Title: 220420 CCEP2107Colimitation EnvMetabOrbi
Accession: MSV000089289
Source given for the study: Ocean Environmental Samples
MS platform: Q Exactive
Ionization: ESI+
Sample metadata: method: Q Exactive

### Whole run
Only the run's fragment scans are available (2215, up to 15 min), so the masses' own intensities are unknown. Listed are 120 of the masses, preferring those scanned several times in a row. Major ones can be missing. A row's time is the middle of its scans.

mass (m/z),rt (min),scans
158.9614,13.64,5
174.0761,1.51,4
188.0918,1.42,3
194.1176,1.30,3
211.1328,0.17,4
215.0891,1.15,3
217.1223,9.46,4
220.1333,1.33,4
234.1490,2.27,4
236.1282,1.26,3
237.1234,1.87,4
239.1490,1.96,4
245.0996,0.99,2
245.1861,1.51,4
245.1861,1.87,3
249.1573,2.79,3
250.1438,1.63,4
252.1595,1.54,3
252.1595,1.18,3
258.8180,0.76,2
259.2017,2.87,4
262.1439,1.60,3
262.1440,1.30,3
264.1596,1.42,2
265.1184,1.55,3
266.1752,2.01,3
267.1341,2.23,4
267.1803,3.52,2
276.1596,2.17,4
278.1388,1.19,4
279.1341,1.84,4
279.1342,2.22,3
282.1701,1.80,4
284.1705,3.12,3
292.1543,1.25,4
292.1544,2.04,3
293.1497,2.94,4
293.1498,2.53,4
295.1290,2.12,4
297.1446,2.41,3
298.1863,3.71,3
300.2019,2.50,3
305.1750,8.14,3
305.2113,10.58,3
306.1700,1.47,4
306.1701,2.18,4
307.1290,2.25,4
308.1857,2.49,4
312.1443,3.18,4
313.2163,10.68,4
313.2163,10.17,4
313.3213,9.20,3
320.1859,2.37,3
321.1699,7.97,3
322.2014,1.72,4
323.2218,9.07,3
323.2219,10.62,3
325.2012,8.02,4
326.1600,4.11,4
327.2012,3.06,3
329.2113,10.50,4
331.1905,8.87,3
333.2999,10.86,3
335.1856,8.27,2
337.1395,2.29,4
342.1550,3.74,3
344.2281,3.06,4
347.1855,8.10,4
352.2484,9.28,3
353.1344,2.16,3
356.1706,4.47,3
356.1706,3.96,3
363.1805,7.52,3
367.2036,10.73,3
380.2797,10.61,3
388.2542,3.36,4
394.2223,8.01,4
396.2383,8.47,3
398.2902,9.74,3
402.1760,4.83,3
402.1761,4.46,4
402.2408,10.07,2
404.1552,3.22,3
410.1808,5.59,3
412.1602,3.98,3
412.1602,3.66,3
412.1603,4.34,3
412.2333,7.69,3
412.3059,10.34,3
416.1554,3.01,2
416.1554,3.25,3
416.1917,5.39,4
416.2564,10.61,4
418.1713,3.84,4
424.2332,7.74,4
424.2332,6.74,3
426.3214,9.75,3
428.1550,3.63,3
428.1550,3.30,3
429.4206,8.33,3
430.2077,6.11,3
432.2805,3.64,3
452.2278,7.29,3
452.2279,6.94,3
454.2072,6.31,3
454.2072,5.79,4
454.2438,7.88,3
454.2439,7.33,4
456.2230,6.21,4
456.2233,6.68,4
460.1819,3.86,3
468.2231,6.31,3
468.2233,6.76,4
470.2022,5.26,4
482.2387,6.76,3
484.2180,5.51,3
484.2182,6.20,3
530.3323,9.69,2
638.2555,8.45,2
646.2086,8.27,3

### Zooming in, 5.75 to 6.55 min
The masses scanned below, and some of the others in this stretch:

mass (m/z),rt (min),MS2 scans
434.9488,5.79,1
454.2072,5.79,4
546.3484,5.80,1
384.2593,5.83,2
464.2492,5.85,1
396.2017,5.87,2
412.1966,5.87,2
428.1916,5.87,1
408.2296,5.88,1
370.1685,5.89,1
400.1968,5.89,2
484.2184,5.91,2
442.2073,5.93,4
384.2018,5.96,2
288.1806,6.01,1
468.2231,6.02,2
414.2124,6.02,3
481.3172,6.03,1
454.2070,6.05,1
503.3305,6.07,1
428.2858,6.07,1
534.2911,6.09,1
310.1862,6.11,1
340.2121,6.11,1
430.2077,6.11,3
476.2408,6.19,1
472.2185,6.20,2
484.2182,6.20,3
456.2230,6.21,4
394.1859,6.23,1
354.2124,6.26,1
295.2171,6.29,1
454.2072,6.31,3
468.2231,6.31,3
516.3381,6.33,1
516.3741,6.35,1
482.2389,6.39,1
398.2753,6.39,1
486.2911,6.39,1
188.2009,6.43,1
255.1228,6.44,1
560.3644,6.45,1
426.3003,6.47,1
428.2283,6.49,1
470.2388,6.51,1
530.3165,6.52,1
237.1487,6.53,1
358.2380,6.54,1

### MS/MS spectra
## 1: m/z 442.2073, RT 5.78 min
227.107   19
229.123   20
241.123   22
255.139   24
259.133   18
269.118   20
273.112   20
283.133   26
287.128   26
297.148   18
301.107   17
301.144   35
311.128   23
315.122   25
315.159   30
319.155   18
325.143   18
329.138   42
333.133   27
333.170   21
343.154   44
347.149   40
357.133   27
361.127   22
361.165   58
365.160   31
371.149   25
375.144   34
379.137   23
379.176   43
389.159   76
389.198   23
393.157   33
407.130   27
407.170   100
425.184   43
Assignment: C21H32NO9+; most likely C21H28O9 as [M+NH4]+. No structure assigned.
Peak formulas, by exact mass: 407.170 C21H27O8+ (loss of H2O + NH3) | 389.159 C21H25O7+ (loss of 2 H2O + NH3) | 379.176 C20H27O7+ (loss of CH5NO2) | 375.144 C20H23O7+ | 371.149 C21H23O6+ | 365.160 C19H25O7+ (loss of C2H7NO2) | 361.165 C20H25O6+ | 357.133 C20H21O6+ | 347.149 C19H23O6+ | 343.154 C20H23O5+ | 333.170 C19H25O5+ (loss of C2H7NO4) | 333.133 C18H21O6+ | 329.138 C19H21O5+ | 325.143 C20H21O4+ | 319.155 C18H23O5+ (loss of C3H9NO4) | 315.159 C19H23O4+ | 315.122 C18H19O5+ | 311.128 C19H19O4+ | 301.144 C18H21O4+ | 297.148 C19H21O3+ | 283.133 C18H19O3+ | 259.133 C16H19O3+ (loss of C5H13NO6) | 241.123 C16H17O2+ | 229.123 C15H17O2+ | 227.107 C15H15O2+

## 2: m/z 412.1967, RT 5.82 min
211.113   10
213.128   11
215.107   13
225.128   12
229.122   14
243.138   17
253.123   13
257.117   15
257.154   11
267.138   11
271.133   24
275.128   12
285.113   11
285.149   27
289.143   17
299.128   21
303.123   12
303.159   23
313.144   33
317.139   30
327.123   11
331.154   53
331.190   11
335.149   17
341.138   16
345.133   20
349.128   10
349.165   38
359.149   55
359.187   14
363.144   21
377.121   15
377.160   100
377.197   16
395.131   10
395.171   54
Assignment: C20H30NO8+; most likely C20H26O8 as [M+NH4]+. No structure assigned.
Peak formulas, by exact mass: 395.171 C20H27O8+ (loss of NH3) | 377.160 C20H25O7+ (loss of H2O + NH3) | 363.144 C19H23O7+ | 359.149 C20H23O6+ (loss of 2 H2O + NH3) | 349.165 C19H25O6+ (loss of CH5NO2) | 349.128 C18H21O7+ | 345.133 C19H21O6+ | 341.138 C20H21O5+ | 335.149 C18H23O6+ (loss of C2H7NO2) | 331.154 C19H23O5+ | 327.123 C19H19O5+ | 317.139 C18H21O5+ | 313.144 C19H21O4+ | 303.159 C18H23O4+ (loss of C2H7NO4) | 303.123 C17H19O5+ | 299.128 C18H19O4+ | 289.143 C17H21O4+ (loss of C3H9NO4) | 285.149 C18H21O3+ | 285.113 C17H17O4+ | 275.128 C16H19O4+ (loss of C4H11NO4) | 271.133 C17H19O3+ | 267.138 C18H19O2+ | 257.154 C17H21O2+ (loss of C3H9NO6) | 253.123 C17H17O2+ | 243.138 C16H19O2+ (loss of C4H11NO6) | 229.122 C15H17O2+ (loss of C5H13NO6) | 225.128 C16H17O+ | 215.107 C14H15O2+ (loss of C6H15NO6) | 213.128 C15H17O+ (loss of C5H13NO7) | 211.113 C15H15O+

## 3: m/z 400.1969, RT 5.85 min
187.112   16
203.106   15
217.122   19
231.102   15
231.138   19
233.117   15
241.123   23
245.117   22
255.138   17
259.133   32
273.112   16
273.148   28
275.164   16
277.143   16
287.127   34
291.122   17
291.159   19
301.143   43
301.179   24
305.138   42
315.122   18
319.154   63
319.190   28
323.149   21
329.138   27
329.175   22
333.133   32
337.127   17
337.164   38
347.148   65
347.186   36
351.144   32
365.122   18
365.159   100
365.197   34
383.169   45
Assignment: C19H30NO8+; most likely C19H26O8 as [M+NH4]+. No structure assigned.
Peak formulas, by exact mass: 383.169 C19H27O8+ (loss of NH3) | 365.159 C19H25O7+ (loss of H2O + NH3) | 351.144 C18H23O7+ | 347.148 C19H23O6+ (loss of 2 H2O + NH3) | 337.164 C18H25O6+ (loss of CH5NO2) | 337.127 C17H21O7+ | 333.133 C18H21O6+ | 329.138 C19H21O5+ | 323.149 C17H23O6+ (loss of C2H7NO2) | 319.154 C18H23O5+ | 315.122 C18H19O5+ | 305.138 C17H21O5+ | 301.143 C18H21O4+ | 291.159 C17H23O4+ (loss of C2H7NO4) | 291.122 C16H19O5+ | 287.127 C17H19O4+ | 277.143 C16H21O4+ (loss of C3H9NO4) | 275.164 C17H23O3+ (loss of C2H7NO5) | 273.148 C17H21O3+ | 273.112 C16H17O4+ | 259.133 C16H19O3+ | 255.138 C17H19O2+ | 241.123 C16H17O2+ | 233.117 C14H17O3+ (loss of C5H13NO5) | 231.138 C15H19O2+ (loss of C4H11NO6) | 217.122 C14H17O2+ (loss of C5H13NO6) | 203.106 C13H15O2+ (loss of C6H15NO6) | 187.112 C13H15O+

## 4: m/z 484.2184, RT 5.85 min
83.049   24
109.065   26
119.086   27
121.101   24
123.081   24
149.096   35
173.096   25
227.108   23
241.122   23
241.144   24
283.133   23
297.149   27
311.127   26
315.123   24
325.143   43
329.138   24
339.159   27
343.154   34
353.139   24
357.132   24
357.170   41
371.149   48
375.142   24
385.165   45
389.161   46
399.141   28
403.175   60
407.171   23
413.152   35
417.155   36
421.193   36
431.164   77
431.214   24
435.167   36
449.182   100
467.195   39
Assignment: C23H34NO10+; most likely C23H30O10 as [M+NH4]+. No structure assigned.
Peak formulas, by exact mass: 449.182 C23H29O9+ (loss of H2O + NH3) | 417.155 C22H25O8+ | 407.171 C21H27O8+ (loss of C2H7NO2) | 403.175 C22H27O7+ | 389.161 C21H25O7+ | 385.165 C22H25O6+ | 371.149 C21H23O6+ | 357.170 C21H25O5+ | 353.139 C21H21O5+ | 343.154 C20H23O5+ | 339.159 C21H23O4+ | 325.143 C20H21O4+ | 241.144 C13H21O4+ | 241.122 C16H17O2+ | 173.096 C12H13O+ | 149.096 C10H13O+ | 123.081 C8H11O+ | 121.101 C9H13+ | 119.086 C9H11+ | 109.065 C7H9O+ | 83.049 C5H7O+

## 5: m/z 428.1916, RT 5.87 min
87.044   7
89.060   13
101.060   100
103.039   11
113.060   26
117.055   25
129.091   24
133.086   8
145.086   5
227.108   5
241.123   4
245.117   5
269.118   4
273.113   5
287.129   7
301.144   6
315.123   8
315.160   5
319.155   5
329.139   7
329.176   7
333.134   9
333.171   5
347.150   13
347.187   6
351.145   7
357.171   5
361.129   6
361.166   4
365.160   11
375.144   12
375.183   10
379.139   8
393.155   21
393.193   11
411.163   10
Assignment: C20H30NO9+; most likely C20H26O9 as [M+NH4]+. No structure assigned.
Peak formulas, by exact mass: 393.155 C20H25O8+ (loss of H2O + NH3) | 379.139 C19H23O8+ | 375.144 C20H23O7+ (loss of 2 H2O + NH3) | 365.160 C19H25O7+ (loss of CH5NO2) | 361.129 C19H21O7+ | 351.145 C18H23O7+ (loss of C2H7NO2) | 347.150 C19H23O6+ | 333.171 C19H25O5+ (loss of CH5NO4) | 333.134 C18H21O6+ | 329.139 C19H21O5+ | 319.155 C18H23O5+ (loss of C2H7NO4) | 315.160 C19H23O4+ | 315.123 C18H19O5+ | 301.144 C18H21O4+ | 287.129 C17H19O4+ | 269.118 C17H17O3+ | 245.117 C15H17O3+ (loss of C5H13NO6) | 227.108 C15H15O2+ | 145.086 C7H13O3+ | 133.086 C6H13O3+ | 129.091 C7H13O2+ | 117.055 C5H9O3+ | 113.060 C6H9O2+ | 103.039 C4H7O3+ | 101.060 C5H9O2+ | 89.060 C4H9O2+ | 87.044 C4H7O2+

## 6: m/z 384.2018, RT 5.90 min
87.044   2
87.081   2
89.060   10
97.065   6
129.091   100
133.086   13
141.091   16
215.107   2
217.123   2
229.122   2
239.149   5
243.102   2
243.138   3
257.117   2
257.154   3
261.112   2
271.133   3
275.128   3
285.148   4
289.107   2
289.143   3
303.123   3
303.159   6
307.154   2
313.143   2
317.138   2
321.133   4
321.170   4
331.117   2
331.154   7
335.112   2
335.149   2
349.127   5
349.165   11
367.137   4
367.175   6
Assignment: C19H30NO7+; most likely C19H26O7 as [M+NH4]+. No structure assigned.
Peak formulas, by exact mass: 367.175 C19H27O7+ (loss of NH3) | 349.165 C19H25O6+ (loss of H2O + NH3) | 331.154 C19H23O5+ (loss of 2 H2O + NH3) | 303.159 C18H23O4+ | 239.149 C10H23O6+ (loss of C9H7NO) | 141.091 C8H13O2+ | 133.086 C6H13O3+ | 129.091 C7H13O2+ | 97.065 C6H9O+ | 89.060 C4H9O2+

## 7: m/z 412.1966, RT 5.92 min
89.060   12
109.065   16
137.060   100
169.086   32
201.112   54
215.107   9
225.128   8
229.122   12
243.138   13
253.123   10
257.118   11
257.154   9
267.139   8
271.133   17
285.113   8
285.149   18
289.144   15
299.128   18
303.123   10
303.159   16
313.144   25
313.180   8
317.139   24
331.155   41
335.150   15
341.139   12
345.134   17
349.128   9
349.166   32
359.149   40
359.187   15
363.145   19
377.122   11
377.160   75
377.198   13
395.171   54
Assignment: C20H30NO8+; most likely C20H26O8 as [M+NH4]+. No structure assigned.
Peak formulas, by exact mass: 395.171 C20H27O8+ (loss of NH3) | 377.160 C20H25O7+ (loss of H2O + NH3) | 363.145 C19H23O7+ | 359.149 C20H23O6+ (loss of 2 H2O + NH3) | 349.166 C19H25O6+ (loss of CH5NO2) | 349.128 C18H21O7+ | 345.134 C19H21O6+ | 341.139 C20H21O5+ | 335.150 C18H23O6+ (loss of C2H7NO2) | 331.155 C19H23O5+ | 317.139 C18H21O5+ | 313.144 C19H21O4+ | 303.159 C18H23O4+ (loss of C2H7NO4) | 303.123 C17H19O5+ | 299.128 C18H19O4+ | 289.144 C17H21O4+ (loss of C3H9NO4) | 285.149 C18H21O3+ | 285.113 C17H17O4+ | 271.133 C17H19O3+ | 267.139 C18H19O2+ | 257.154 C17H21O2+ (loss of C3H9NO6) | 253.123 C17H17O2+ | 243.138 C16H19O2+ (loss of C4H11NO6) | 229.122 C15H17O2+ (loss of C5H13NO6) | 225.128 C16H17O+ | 215.107 C14H15O2+ (loss of C6H15NO6) | 201.112 C10H17O4+ | 169.086 C9H13O3+ | 137.060 C8H9O2+ | 109.065 C7H9O+ | 89.060 C4H9O2+

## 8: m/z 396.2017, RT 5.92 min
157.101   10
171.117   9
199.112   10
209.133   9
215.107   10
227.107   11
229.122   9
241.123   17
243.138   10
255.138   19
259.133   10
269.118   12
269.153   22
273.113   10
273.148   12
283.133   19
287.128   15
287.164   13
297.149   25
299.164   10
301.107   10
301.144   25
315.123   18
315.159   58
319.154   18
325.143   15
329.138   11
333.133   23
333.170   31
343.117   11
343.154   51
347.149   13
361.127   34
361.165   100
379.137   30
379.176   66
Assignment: C20H30NO7+; most likely C20H26O7 as [M+NH4]+. No structure assigned.
Peak formulas, by exact mass: 379.176 C20H27O7+ (loss of NH3) | 361.165 C20H25O6+ (loss of H2O + NH3) | 347.149 C19H23O6+ | 343.154 C20H23O5+ (loss of 2 H2O + NH3) | 333.170 C19H25O5+ (loss of CH5NO2) | 333.133 C18H21O6+ | 329.138 C19H21O5+ | 325.143 C20H21O4+ | 319.154 C18H23O5+ (loss of C2H7NO2) | 315.159 C19H23O4+ | 315.123 C18H19O5+ | 301.144 C18H21O4+ | 301.107 C17H17O5+ | 299.164 C19H23O3+ | 297.149 C19H21O3+ | 287.164 C18H23O3+ (loss of C2H7NO4) | 287.128 C17H19O4+ | 283.133 C18H19O3+ | 273.148 C17H21O3+ (loss of C3H9NO4) | 269.153 C18H21O2+ | 269.118 C17H17O3+ | 259.133 C16H19O3+ (loss of C4H11NO4) | 255.138 C17H19O2+ | 243.138 C16H19O2+ (loss of C4H11NO5) | 229.122 C15H17O2+ (loss of C5H13NO5) | 215.107 C14H15O2+ (loss of C6H15NO5) | 209.133 C16H17+ | 199.112 C14H15O+ (loss of C6H15NO6) | 171.117 C13H15+ | 157.101 C12H13+

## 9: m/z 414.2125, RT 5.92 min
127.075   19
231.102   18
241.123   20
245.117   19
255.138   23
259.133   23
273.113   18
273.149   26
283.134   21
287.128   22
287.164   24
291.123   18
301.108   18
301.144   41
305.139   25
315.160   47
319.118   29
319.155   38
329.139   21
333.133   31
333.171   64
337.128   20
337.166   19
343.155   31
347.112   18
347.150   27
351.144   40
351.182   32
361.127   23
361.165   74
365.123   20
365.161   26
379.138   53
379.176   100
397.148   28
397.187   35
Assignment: C20H32NO8+; most likely C20H28O8 as [M+NH4]+. No structure assigned.
Peak formulas, by exact mass: 397.187 C20H29O8+ (loss of NH3) | 379.176 C20H27O7+ (loss of H2O + NH3) | 361.165 C20H25O6+ (loss of 2 H2O + NH3) | 351.144 C18H23O7+ | 347.150 C19H23O6+ | 343.155 C20H23O5+ | 337.166 C18H25O6+ (loss of C2H7NO2) | 337.128 C17H21O7+ | 333.171 C19H25O5+ | 333.133 C18H21O6+ | 329.139 C19H21O5+ | 319.155 C18H23O5+ | 319.118 C17H19O6+ | 315.160 C19H23O4+ | 305.139 C17H21O5+ | 301.144 C18H21O4+ | 301.108 C17H17O5+ | 287.164 C18H23O3+ | 287.128 C17H19O4+ | 283.134 C18H19O3+ | 273.149 C17H21O3+ | 255.138 C17H19O2+ | 127.075 C7H11O2+

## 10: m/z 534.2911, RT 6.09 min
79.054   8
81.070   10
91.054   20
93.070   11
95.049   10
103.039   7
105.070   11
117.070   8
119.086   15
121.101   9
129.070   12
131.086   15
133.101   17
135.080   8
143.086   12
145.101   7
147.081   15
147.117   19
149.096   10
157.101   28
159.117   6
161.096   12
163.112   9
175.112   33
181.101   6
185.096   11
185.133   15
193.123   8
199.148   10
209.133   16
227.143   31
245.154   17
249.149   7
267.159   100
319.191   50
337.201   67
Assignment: C25H44NO11+; most likely C25H40O11 as [M+NH4]+. No structure assigned.
Peak formulas, by exact mass: 337.201 C19H29O5+ (loss of C6H15NO6) | 267.159 C15H23O4+ | 249.149 C15H21O3+ | 245.154 C16H21O2+ | 227.143 C16H19O+ | 209.133 C16H17+ | 199.148 C15H19+ | 193.123 C12H17O2+ | 185.133 C14H17+ | 185.096 C13H13O+ | 181.101 C14H13+ | 175.112 C12H15O+ | 163.112 C11H15O+ | 161.096 C11H13O+ | 159.117 C12H15+ | 157.101 C12H13+ | 149.096 C10H13O+ | 147.117 C11H15+ | 147.081 C10H11O+ | 145.101 C11H13+ | 143.086 C11H11+ | 135.080 C9H11O+ | 133.101 C10H13+ | 131.086 C10H11+ | 129.070 C10H9+ | 121.101 C9H13+ | 119.086 C9H11+ | 117.070 C9H9+ | 105.070 C8H9+ | 103.039 C4H7O3+ | 95.049 C6H7O+ | 93.070 C7H9+ | 91.054 C7H7+ | 81.070 C6H9+ | 79.054 C6H7+

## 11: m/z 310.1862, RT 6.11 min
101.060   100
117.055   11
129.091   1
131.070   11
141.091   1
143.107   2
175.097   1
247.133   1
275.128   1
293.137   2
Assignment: C13H28NO7+; most likely C13H24O7 as [M+NH4]+. No structure assigned.
Peak formulas, by exact mass: 131.070 C6H11O3+ (loss of C7H17NO4) | 117.055 C5H9O3+ (loss of C8H19NO4) | 101.060 C5H9O2+

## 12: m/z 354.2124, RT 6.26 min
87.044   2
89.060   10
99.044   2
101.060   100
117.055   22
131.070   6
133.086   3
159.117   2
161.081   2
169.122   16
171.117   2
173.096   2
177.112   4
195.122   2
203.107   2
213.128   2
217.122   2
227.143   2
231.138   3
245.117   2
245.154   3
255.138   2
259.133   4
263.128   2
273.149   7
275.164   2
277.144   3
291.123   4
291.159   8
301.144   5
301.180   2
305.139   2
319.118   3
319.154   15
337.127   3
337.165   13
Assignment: C15H32NO8+; most likely C15H28O8 as [M+NH4]+. No structure assigned.
Peak formulas, by exact mass: 177.112 C8H17O4+ (loss of C7H15NO4) | 169.122 C10H17O2+ | 131.070 C6H11O3+ | 117.055 C5H9O3+ | 101.060 C5H9O2+ | 89.060 C4H9O2+

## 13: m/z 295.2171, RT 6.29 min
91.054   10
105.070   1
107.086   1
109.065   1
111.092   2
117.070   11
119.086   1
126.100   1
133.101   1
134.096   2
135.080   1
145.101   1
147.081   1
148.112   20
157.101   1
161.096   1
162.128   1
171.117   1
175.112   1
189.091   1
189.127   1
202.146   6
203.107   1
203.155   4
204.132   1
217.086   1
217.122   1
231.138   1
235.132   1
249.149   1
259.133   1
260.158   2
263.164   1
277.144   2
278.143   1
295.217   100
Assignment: Ion formula C20H27N2+; adduct and structure open.
Peak formulas, by exact mass: 295.217 precursor | 203.155 C13H19N2+ (loss of C7H8) | 202.146 C13H18N2+• | 171.117 C13H15+ (loss of C7H12N2) | 162.128 C11H16N+ (loss of C9H11N) | 148.112 C10H14N+ (loss of C10H13N) | 134.096 C9H12N+ (loss of C11H15N) | 119.086 C9H11+ (loss of C11H16N2) | 117.070 C9H9+ (loss of C11H18N2) | 111.092 C6H11N2+ (loss of C14H16) | 107.086 C8H11+ (loss of C12H16N2) | 91.054 C7H7+

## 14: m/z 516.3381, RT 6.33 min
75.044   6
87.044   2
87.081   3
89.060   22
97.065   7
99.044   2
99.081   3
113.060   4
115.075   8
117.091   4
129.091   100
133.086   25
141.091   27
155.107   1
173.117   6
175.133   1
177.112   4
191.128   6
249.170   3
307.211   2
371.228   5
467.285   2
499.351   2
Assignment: C23H50NO11+; most likely C23H46O11 as [M+NH4]+. No structure assigned.
Peak formulas, by exact mass: 371.228 C16H35O9+ (loss of C7H15NO2) | 191.128 C9H19O4+ | 177.112 C8H17O4+ | 173.117 C9H17O3+ | 141.091 C8H13O2+ | 133.086 C6H13O3+ | 129.091 C7H13O2+ | 117.091 C6H13O2+ | 115.075 C6H11O2+ | 97.065 C6H9O+ | 89.060 C4H9O2+ | 75.044 C3H7O2+

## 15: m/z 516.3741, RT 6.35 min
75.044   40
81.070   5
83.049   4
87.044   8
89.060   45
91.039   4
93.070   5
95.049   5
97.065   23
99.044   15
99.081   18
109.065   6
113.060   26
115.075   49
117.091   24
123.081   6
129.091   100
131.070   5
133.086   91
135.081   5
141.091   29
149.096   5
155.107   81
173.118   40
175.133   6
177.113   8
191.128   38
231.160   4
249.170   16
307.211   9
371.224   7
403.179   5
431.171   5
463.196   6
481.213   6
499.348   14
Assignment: C24H54NO10+; most likely C24H50O10 as [M+NH4]+. No structure assigned.
Peak formulas, by exact mass: 499.348 C24H51O10+ (loss of NH3) | 249.170 C12H25O5+ | 231.160 C12H23O4+ | 191.128 C9H19O4+ | 177.113 C8H17O4+ | 175.133 C9H19O3+ | 173.118 C9H17O3+ | 155.107 C9H15O2+ | 149.096 C10H13O+ | 141.091 C8H13O2+ | 135.081 C9H11O+ | 133.086 C6H13O3+ | 131.070 C6H11O3+ | 129.091 C7H13O2+ | 123.081 C8H11O+ | 117.091 C6H13O2+ | 115.075 C6H11O2+ | 113.060 C6H9O2+ | 109.065 C7H9O+ | 99.081 C6H11O+ | 99.044 C5H7O2+ | 97.065 C6H9O+ | 95.049 C6H7O+ | 93.070 C7H9+ | 91.039 C3H7O3+ | 89.060 C4H9O2+ | 87.044 C4H7O2+ | 83.049 C5H7O+ | 81.070 C6H9+ | 75.044 C3H7O2+

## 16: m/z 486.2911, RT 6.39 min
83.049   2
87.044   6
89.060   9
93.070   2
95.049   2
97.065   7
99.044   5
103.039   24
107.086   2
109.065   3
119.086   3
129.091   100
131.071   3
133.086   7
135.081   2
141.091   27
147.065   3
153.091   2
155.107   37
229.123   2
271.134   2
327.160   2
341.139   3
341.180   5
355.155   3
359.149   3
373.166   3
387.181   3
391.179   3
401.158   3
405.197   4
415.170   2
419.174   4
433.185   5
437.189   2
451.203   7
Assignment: C21H44NO11+; most likely C21H40O11 as [M+NH4]+. No structure assigned. Class: Carboxylic acids and derivatives.
Peak formulas, by exact mass: 155.107 C9H15O2+ | 141.091 C8H13O2+ | 133.086 C6H13O3+ | 129.091 C7H13O2+ | 103.039 C4H7O3+ | 99.044 C5H7O2+ | 97.065 C6H9O+ | 89.060 C4H9O2+ | 87.044 C4H7O2+

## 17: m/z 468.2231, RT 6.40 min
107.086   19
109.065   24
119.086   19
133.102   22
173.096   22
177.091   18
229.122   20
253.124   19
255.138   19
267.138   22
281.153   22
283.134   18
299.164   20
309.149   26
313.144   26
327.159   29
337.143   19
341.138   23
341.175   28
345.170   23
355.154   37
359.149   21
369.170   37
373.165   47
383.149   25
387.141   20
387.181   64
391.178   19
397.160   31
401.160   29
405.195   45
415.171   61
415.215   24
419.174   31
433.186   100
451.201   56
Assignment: C23H34NO9+; most likely C23H30O9 as [M+NH4]+. No structure assigned.
Peak formulas, by exact mass: 433.186 C23H29O8+ (loss of H2O + NH3) | 401.160 C22H25O7+ | 387.181 C22H27O6+ | 383.149 C22H23O6+ | 373.165 C21H25O6+ | 369.170 C22H25O5+ | 359.149 C20H23O6+ | 355.154 C21H23O5+ | 345.170 C20H25O5+ (loss of C3H9NO4) | 341.175 C21H25O4+ | 341.138 C20H21O5+ | 337.143 C21H21O4+ | 327.159 C20H23O4+ | 309.149 C20H21O3+ | 299.164 C19H23O3+ (loss of C4H11NO6) | 255.138 C17H19O2+ | 229.122 C15H17O2+ | 177.091 C11H13O2+ | 173.096 C12H13O+ | 133.102 C10H13+ | 119.086 C9H11+ | 109.065 C7H9O+ | 107.086 C8H11+

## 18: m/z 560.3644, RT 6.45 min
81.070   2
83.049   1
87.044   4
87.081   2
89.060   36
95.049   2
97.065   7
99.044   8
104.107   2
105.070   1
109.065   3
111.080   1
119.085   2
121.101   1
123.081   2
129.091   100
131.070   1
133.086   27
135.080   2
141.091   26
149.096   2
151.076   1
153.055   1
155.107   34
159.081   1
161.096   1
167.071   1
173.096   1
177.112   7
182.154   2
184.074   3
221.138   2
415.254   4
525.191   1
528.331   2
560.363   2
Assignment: C25H54NO12+; most likely C25H50O12 as [M+NH4]+. No structure assigned.
Peak formulas, by exact mass: 560.363 precursor | 415.254 C18H39O10+ (loss of C7H15NO2) | 177.112 C8H17O4+ | 155.107 C9H15O2+ | 141.091 C8H13O2+ | 133.086 C6H13O3+ | 129.091 C7H13O2+ | 99.044 C5H7O2+ | 97.065 C6H9O+ | 89.060 C4H9O2+

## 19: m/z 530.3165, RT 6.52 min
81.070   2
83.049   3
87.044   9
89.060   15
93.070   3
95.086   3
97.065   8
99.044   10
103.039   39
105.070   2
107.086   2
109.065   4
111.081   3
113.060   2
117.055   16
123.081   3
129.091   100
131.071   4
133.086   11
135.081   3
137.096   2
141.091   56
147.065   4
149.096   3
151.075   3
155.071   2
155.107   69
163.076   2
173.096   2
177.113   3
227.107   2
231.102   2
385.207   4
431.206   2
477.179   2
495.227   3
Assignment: C23H48NO12+; most likely C23H44O12 as [M+NH4]+. No structure assigned.
Peak formulas, by exact mass: 155.107 C9H15O2+ | 141.091 C8H13O2+ | 133.086 C6H13O3+ | 131.071 C6H11O3+ | 129.091 C7H13O2+ | 117.055 C5H9O3+ | 109.065 C7H9O+ | 103.039 C4H7O3+ | 99.044 C5H7O2+ | 97.065 C6H9O+ | 89.060 C4H9O2+ | 87.044 C4H7O2+

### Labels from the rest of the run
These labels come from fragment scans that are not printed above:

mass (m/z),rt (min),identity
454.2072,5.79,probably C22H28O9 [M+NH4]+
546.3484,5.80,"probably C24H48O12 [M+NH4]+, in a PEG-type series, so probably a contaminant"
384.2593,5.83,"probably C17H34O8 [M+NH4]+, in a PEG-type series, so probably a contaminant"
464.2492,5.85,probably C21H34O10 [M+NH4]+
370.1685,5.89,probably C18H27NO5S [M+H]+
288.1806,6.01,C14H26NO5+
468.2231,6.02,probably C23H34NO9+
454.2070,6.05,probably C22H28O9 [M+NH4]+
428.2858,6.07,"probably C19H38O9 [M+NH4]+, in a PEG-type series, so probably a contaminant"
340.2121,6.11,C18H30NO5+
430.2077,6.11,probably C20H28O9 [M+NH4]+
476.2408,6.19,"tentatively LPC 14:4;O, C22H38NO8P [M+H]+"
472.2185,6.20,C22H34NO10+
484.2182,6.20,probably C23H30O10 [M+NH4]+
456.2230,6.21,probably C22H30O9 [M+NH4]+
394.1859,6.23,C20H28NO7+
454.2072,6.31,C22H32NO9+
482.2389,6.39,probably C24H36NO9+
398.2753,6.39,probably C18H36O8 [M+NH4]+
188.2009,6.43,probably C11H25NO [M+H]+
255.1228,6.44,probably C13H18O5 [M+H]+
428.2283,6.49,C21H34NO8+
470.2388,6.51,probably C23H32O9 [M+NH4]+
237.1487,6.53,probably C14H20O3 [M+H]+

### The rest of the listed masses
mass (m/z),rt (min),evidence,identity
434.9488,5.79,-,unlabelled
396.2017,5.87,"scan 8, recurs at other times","probably C20H26O7 [M+NH4]+ (perhaps background, or a peak's tail)"
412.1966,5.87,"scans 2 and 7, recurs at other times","probably C20H26O8 [M+NH4]+ (perhaps background, or a peak's tail)"
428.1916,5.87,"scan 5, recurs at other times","probably C20H26O9 [M+NH4]+ (perhaps background, or a peak's tail)"
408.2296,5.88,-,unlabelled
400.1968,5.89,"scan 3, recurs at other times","probably C19H26O8 [M+NH4]+ (perhaps background, or a peak's tail)"
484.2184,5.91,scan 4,probably C23H30O10 [M+NH4]+
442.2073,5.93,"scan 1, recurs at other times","probably C21H28O9 [M+NH4]+ (perhaps background, or a peak's tail)"
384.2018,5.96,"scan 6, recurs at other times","probably C19H26O7 [M+NH4]+ (perhaps background, or a peak's tail)"
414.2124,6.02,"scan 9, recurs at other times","probably C20H28O8 [M+NH4]+ (perhaps background, or a peak's tail)"
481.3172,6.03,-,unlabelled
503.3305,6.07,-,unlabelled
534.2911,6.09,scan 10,probably C25H40O11 [M+NH4]+
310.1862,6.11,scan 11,probably C13H24O7 [M+NH4]+
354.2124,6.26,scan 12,probably C15H28O8 [M+NH4]+
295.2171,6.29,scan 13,C20H27N2+
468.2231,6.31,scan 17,probably C23H30O9 [M+NH4]+
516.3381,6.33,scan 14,"probably C23H46O11 [M+NH4]+, in a PEG-type series, so probably a contaminant"
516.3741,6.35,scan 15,probably C24H50O10 [M+NH4]+
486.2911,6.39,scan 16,"probably C21H40O11 [M+NH4]+, in a PEG-type series, so probably a contaminant"
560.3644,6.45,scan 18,"probably C25H50O12 [M+NH4]+, in a PEG-type series, so probably a contaminant"
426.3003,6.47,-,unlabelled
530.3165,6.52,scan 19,"probably C23H44O12 [M+NH4]+, in a PEG-type series, so probably a contaminant"
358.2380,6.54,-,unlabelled